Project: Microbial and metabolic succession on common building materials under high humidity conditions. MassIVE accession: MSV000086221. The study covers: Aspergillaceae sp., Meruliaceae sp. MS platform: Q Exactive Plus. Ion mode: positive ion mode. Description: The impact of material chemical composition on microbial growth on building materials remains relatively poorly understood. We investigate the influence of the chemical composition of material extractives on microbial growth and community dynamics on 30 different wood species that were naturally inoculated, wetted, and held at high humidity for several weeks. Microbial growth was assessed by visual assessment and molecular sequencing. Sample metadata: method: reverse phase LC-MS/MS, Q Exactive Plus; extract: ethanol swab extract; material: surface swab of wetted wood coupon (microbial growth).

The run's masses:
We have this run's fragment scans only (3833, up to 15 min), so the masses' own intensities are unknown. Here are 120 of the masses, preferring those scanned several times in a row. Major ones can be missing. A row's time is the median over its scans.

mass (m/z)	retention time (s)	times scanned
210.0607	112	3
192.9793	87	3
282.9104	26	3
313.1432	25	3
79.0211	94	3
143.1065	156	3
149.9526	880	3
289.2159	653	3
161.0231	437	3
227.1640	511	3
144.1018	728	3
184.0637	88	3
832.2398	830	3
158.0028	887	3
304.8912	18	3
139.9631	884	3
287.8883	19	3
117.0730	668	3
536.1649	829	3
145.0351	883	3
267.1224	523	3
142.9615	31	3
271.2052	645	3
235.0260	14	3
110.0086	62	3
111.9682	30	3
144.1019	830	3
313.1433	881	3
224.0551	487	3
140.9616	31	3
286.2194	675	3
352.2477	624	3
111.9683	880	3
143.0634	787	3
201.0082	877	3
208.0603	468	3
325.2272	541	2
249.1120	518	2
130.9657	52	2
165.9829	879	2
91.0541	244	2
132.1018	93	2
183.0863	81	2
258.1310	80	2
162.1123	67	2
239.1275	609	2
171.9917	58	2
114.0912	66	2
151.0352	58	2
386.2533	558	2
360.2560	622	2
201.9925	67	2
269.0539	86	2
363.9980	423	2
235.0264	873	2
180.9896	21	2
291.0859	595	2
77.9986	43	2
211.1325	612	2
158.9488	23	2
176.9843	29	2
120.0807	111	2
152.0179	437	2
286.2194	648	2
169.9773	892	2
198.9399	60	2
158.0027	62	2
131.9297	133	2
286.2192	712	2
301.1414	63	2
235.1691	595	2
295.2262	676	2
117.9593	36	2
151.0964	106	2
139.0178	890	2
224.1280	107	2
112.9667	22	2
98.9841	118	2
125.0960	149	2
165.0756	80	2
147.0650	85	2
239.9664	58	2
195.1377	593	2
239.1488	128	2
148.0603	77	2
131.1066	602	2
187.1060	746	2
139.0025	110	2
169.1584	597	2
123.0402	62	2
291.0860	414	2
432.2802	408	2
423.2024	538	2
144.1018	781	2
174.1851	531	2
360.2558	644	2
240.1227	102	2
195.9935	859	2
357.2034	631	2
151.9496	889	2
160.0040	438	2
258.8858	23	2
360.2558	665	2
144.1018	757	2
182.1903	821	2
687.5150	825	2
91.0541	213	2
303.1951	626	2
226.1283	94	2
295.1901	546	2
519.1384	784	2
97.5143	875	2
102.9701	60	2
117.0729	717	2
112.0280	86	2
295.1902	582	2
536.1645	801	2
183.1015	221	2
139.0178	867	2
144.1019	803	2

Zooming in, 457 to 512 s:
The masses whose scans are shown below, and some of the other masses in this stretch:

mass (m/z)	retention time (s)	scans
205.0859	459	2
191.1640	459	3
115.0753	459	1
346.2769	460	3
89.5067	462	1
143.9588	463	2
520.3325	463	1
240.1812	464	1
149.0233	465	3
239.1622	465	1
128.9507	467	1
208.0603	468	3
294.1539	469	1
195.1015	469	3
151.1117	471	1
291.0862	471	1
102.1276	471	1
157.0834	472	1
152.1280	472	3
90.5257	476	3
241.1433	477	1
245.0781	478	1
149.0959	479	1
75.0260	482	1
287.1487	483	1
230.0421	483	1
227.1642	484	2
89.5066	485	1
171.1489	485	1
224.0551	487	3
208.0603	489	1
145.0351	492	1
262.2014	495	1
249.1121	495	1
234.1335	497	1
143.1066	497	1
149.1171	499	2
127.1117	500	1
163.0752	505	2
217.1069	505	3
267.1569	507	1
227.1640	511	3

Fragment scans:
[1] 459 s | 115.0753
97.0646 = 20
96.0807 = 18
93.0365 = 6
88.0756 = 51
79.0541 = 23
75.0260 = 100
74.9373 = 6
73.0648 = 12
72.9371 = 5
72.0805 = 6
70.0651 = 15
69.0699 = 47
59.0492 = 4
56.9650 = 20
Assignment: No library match. Formula: undetermined. Precursor loses H2O to 97.0646, 2 H2O to 79.0541, C2H2O to 73.0648, CH2O2 to 69.0699. Fragments with one fitting formula: 73.0648 C4H9O+, 70.0651 C4H8N+, 69.0699 C5H9+. Commonly read as 70.0651 (proline immonium), though other structures fit.

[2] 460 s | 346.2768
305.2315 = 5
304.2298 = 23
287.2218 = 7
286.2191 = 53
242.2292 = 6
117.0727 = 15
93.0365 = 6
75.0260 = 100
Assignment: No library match. Tentative formulas, best first: C19H40NO2S+ 0.26. Precursor loses C3H6 to 304.2298.

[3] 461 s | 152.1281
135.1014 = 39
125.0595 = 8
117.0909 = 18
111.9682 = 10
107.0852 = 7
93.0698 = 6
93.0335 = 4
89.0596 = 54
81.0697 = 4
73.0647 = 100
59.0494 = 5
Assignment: Tentatively 2-(2-Ethoxyethoxy)ethanol, CCOCCOCCO (C6H14O3, [M+NH4]+). Likely class: Organooxygen compounds.
Chance of each structure for C6H14O3 [M+NH4]+:
  2-(2-Ethoxyethoxy)ethanol, CCOCCOCCO (0.54)
  none of these (0.46)
Peak formulas, by exact mass:
  135.1014: C6H15O3+ (loss of NH3)
  117.0909: C6H13O2+ (loss of H2O + NH3)
  89.0596: C4H9O2+
  81.0697: C6H9+
  73.0647: C4H9O+
  59.0494: C3H7O+

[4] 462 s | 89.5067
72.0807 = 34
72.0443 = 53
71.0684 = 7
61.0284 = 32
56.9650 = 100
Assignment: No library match. Formula: undetermined.

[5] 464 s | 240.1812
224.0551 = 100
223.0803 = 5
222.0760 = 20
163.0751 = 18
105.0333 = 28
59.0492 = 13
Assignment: Tentative composition C10H26NO5+. This spectrum alone may not be enough to confirm it. Much of the strong signal is not assigned to this ion.

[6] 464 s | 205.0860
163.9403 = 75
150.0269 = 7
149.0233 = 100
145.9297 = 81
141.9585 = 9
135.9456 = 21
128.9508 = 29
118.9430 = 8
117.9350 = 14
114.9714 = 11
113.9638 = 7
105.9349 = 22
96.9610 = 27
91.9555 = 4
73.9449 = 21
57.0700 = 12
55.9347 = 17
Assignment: Tentatively Monobutyl phthalate, CCCCOC(=O)c1ccccc1C(=O)O (C12H14O4, [M+H-H2O]+). Much of the strong signal is not assigned to this ion.

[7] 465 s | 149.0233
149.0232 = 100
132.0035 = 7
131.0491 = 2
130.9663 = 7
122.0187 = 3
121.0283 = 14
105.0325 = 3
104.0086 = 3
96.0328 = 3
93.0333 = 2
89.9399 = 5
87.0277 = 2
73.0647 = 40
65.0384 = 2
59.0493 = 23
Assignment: Tentative composition C8H5O3+. May be an in-source fragment.

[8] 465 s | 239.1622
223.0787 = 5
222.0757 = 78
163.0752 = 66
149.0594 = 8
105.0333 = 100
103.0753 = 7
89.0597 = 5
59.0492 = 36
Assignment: Tentative composition C12H24NaO3+. This spectrum alone may not be enough to confirm it.

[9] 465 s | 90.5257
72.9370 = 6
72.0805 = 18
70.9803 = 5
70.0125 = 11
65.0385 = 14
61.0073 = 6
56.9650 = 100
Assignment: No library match. Formula: undetermined.

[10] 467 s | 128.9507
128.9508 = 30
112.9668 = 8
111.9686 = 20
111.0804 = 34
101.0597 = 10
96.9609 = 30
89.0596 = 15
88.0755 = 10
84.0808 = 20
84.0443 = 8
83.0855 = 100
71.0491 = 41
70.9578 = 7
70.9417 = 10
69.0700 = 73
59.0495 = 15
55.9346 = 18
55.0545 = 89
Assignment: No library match. Formula: undetermined.

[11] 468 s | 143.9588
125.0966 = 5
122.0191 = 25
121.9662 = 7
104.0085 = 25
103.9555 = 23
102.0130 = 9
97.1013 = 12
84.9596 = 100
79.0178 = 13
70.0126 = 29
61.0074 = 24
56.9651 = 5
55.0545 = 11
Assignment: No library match. Formula: undetermined.

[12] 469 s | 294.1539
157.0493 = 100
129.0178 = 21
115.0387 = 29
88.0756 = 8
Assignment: [M+NH4]+ of C12H20O7, probably Triethyl citrate, CCOC(=O)CC(O)(CC(=O)OCC)C(=O)OCC. Likely class: Carboxylic acids and derivatives.
Chance of each structure for C12H20O7 [M+NH4]+:
  Triethyl citrate, CCOC(=O)CC(O)(CC(=O)OCC)C(=O)OCC (0.86)
  none of these (0.14)
Peak formulas, by exact mass:
  157.0493: C7H9O4+
  129.0178: C5H5O4+
  115.0387: C5H7O3+

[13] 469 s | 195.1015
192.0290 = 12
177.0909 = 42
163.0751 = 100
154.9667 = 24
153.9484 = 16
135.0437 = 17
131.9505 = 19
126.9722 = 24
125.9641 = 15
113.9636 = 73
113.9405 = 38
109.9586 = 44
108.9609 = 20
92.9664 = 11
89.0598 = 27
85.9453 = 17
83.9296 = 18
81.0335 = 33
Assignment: Likely formula C11H14O3 ([M+H]+, ion C11H15O3+). Much of the strong signal is not assigned to this ion.

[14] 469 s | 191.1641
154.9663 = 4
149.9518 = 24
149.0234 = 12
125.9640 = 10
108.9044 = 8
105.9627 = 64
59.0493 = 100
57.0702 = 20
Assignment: Likely formula C10H22O3 ([M+H]+, ion C10H23O3+). Likely class: Organooxygen compounds.
Chance of each structure for C10H22O3 [M+H]+:
  1-(1-butoxypropan-2-yloxy)propan-2-ol, CCCCOCC(C)OCC(C)O (0.18)
  2-(2-butoxypropoxy)propan-1-ol, CCCCOC(C)COC(C)CO (0.05)
  none of these (0.77)
Peak formulas, by exact mass:
  59.0493: C3H7O+
  57.0702: C4H9+

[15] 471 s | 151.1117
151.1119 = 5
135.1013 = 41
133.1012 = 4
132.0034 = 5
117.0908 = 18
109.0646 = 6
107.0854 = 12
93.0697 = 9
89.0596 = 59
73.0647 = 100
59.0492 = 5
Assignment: The ion is C10H15O+. Much of the strong signal is not assigned to this ion.

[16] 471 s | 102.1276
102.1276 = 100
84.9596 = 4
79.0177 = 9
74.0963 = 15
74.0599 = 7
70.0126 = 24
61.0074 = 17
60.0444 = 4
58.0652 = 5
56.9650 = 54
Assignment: The ion is C6H16N+.

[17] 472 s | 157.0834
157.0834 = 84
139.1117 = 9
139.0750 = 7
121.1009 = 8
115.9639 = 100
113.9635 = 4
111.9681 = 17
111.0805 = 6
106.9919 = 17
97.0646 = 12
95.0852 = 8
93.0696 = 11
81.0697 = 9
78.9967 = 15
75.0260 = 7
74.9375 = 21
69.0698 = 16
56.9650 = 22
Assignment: The ion is C6H14NaO3+. This ion alone may not settle the call. Much of the strong signal is not assigned to this ion.

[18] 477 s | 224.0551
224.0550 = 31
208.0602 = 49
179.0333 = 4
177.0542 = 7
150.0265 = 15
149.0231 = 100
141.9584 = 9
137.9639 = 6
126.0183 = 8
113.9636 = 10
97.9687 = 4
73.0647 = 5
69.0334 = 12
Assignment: The ion is C10H10NO5+.
Peak formulas, by exact mass:
  224.0550: C10H10NO5+ (precursor)
  179.0333: C9H7O4+ (loss of CH3NO)
  149.0231: C8H5O3+ (loss of C2H5NO2)
  126.0183: C5H4NO3+ (loss of C5H6O2)
  69.0334: C4H5O+

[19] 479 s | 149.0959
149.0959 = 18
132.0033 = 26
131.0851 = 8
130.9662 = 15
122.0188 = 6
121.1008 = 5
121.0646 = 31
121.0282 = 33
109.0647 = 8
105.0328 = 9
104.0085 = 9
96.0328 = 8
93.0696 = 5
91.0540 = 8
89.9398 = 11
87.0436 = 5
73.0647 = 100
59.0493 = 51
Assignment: The ion is C10H13O+.
Peak formulas, by exact mass:
  149.0959: C10H13O+ (precursor)
  131.0851: C10H11+ (loss of H2O)
  121.1008: C9H13+ (loss of CO)
  121.0646: C8H9O+ (loss of C2H4)
  109.0647: C7H9O+ (loss of C3H4)
  105.0328: C7H5O+ (loss of C3H8)
  93.0696: C7H9+ (loss of C3H4O)
  91.0540: C7H7+ (loss of C3H6O)
  73.0647: C4H9O+ (loss of C6H4)
  59.0493: C3H7O+ (loss of C7H6)

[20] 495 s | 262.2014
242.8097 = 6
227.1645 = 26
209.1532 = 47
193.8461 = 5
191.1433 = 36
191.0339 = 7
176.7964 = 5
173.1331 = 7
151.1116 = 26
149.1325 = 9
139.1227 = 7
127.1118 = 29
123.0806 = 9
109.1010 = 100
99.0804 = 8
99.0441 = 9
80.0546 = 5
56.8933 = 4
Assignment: Likely formula C13H24O4 ([M+NH4]+, ion C13H28NO4+).
Peak formulas, by exact mass:
  227.1645: C13H23O3+ (loss of H2O + NH3)
  209.1532: C13H21O2+ (loss of 2 H2O + NH3)
  191.1433: C13H19O+
  173.1331: C13H17+
  151.1116: C10H15O+
  149.1325: C11H17+
  127.1118: C8H15O+
  123.0806: C8H11O+
  109.1010: C8H13+
  99.0804: C6H11O+
  99.0441: C5H7O2+

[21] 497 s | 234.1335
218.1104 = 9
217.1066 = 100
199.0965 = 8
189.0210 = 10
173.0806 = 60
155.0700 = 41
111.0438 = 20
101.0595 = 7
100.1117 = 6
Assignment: The ion is C10H20NO5+.
Peak formulas, by exact mass:
  217.1066: C10H17O5+ (loss of NH3)
  199.0965: C10H15O4+ (loss of H2O + NH3)
  173.0806: C8H13O4+ (loss of C2H7NO)
  155.0700: C8H11O3+
  111.0438: C6H7O2+
  101.0595: C5H9O2+

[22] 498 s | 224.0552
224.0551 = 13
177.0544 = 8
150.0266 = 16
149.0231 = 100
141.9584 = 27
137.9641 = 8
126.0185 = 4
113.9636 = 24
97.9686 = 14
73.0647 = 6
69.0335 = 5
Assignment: The ion is C10H10NO5+.
Peak formulas, by exact mass:
  224.0551: C10H10NO5+ (precursor)
  149.0231: C8H5O3+ (loss of C2H5NO2)
  126.0185: C5H4NO3+ (loss of C5H6O2)
  69.0335: C4H5O+

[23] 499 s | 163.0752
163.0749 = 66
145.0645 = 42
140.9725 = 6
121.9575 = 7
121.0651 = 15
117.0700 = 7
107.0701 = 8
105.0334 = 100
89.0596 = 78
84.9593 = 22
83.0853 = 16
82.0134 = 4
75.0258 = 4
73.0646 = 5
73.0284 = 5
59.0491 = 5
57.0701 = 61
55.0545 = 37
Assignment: The ion is C10H11O2+.
Peak formulas, by exact mass:
  163.0749: C10H11O2+ (precursor)
  145.0645: C10H9O+ (loss of H2O)
  121.0651: C8H9O+ (loss of C2H2O)
  117.0700: C9H9+ (loss of CH2O2)
  105.0334: C7H5O+ (loss of C3H6O)
  73.0284: C3H5O2+ (loss of C7H6)
  59.0491: C3H7O+
  55.0545: C4H7+

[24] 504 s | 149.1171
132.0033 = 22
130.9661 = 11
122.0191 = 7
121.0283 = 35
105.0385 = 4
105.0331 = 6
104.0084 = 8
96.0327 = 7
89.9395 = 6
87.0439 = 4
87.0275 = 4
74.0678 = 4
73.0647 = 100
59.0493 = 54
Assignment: Likely formula C7H16O3 ([M+H]+, ion C7H17O3+). Likely class: Organooxygen compounds.
Chance of each structure for C7H16O3 [M+H]+:
  1-(1-methoxypropan-2-yloxy)propan-2-ol, COCC(C)OCC(C)O (0.08)
  2-(2-methoxypropoxy)propan-1-ol, COC(C)COC(C)CO (0.03)
  1-(2-methoxypropoxy)propan-2-ol, COC(C)COCC(C)O (0.03)
  none of these (0.86)
Peak formulas, by exact mass:
  87.0439: C4H7O2+
  73.0647: C4H9O+ (loss of C3H8O2)
  59.0493: C3H7O+ (loss of C4H10O2)

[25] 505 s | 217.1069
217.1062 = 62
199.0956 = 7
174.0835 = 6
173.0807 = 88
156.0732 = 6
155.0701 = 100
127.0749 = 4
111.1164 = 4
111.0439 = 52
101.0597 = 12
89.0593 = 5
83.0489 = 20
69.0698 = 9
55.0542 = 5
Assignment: The ion is C10H17O5+.
Peak formulas, by exact mass:
  217.1062: C10H17O5+ (precursor)
  199.0956: C10H15O4+ (loss of H2O)
  173.0807: C8H13O4+ (loss of C2H4O)
  155.0701: C8H11O3+ (loss of C2H6O2)
  127.0749: C7H11O2+ (loss of C3H6O3)
  111.1164: C8H15+
  111.0439: C6H7O2+
  101.0597: C5H9O2+
  89.0593: C4H9O2+
  83.0489: C5H7O+
  69.0698: C5H9+
  55.0542: C4H7+

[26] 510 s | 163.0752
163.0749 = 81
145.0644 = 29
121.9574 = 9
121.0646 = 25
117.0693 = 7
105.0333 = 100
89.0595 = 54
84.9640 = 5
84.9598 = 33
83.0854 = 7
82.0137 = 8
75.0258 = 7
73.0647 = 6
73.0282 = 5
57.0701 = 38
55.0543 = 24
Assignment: The ion is C10H11O2+.
Peak formulas, by exact mass:
  163.0749: C10H11O2+ (precursor)
  145.0644: C10H9O+ (loss of H2O)
  121.0646: C8H9O+ (loss of C2H2O)
  117.0693: C9H9+ (loss of CH2O2)
  105.0333: C7H5O+ (loss of C3H6O)
  73.0282: C3H5O2+ (loss of C7H6)
  55.0543: C4H7+

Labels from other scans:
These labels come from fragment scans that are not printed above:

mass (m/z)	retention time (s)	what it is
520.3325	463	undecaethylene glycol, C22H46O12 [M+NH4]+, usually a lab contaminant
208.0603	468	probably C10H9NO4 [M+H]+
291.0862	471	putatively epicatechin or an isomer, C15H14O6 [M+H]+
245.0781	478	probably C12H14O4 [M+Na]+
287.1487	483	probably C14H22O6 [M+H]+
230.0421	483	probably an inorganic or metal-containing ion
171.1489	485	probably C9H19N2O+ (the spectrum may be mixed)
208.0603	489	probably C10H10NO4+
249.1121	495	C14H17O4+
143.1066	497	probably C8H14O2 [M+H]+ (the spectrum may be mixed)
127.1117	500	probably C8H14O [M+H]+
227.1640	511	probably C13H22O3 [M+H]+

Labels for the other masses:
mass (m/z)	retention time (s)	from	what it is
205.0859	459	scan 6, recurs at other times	tentatively Monobutyl phthalate, C12H14O4 [M+H-H2O]+ (the spectrum may be mixed), usually a lab contaminant (perhaps background, or a peak's tail)
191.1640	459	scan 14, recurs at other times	probably C10H22O3 [M+H]+ (perhaps background, or a peak's tail)
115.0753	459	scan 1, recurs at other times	unassigned (perhaps background, or a peak's tail)
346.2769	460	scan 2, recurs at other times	unassigned (perhaps background, or a peak's tail)
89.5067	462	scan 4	unassigned
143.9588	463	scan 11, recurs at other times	unassigned (perhaps background, or a peak's tail)
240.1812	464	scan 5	tentatively C10H26NO5+ (the spectrum may be mixed)
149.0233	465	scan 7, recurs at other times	tentatively C8H5O3+ (perhaps background, or a peak's tail)
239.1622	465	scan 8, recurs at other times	tentatively C12H24NaO3+ (perhaps background, or a peak's tail)
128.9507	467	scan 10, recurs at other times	unassigned (perhaps background, or a peak's tail)
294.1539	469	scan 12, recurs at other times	likely Triethyl citrate, C12H20O7 [M+NH4]+, usually a lab contaminant (perhaps background, or a peak's tail)
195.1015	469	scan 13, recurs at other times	probably C11H14O3 [M+H]+ (the spectrum may be mixed) (perhaps background, or a peak's tail)
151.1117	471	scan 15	probably C10H15O+ (the spectrum may be mixed)
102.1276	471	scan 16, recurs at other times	probably C6H16N+ (perhaps background, or a peak's tail)
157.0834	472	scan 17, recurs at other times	probably C6H14NaO3+ (the spectrum may be mixed) (perhaps background, or a peak's tail)
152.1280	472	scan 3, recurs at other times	tentatively 2-(2-Ethoxyethoxy)ethanol, C6H14O3 [M+NH4]+, usually a lab contaminant (perhaps background, or a peak's tail)
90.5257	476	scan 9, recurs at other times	unassigned (perhaps background, or a peak's tail)
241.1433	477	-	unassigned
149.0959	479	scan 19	C10H13O+
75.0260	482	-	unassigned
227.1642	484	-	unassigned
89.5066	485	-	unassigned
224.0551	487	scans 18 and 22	C10H10NO5+
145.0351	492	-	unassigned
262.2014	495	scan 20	probably C13H24O4 [M+NH4]+
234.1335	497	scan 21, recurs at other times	C10H20NO5+ (perhaps background, or a peak's tail)
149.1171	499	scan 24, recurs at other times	probably C7H16O3 [M+H]+ (perhaps background, or a peak's tail)
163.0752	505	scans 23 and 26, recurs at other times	C10H11O2+ (perhaps background, or a peak's tail)
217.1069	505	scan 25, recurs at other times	C10H17O5+ (perhaps background, or a peak's tail)
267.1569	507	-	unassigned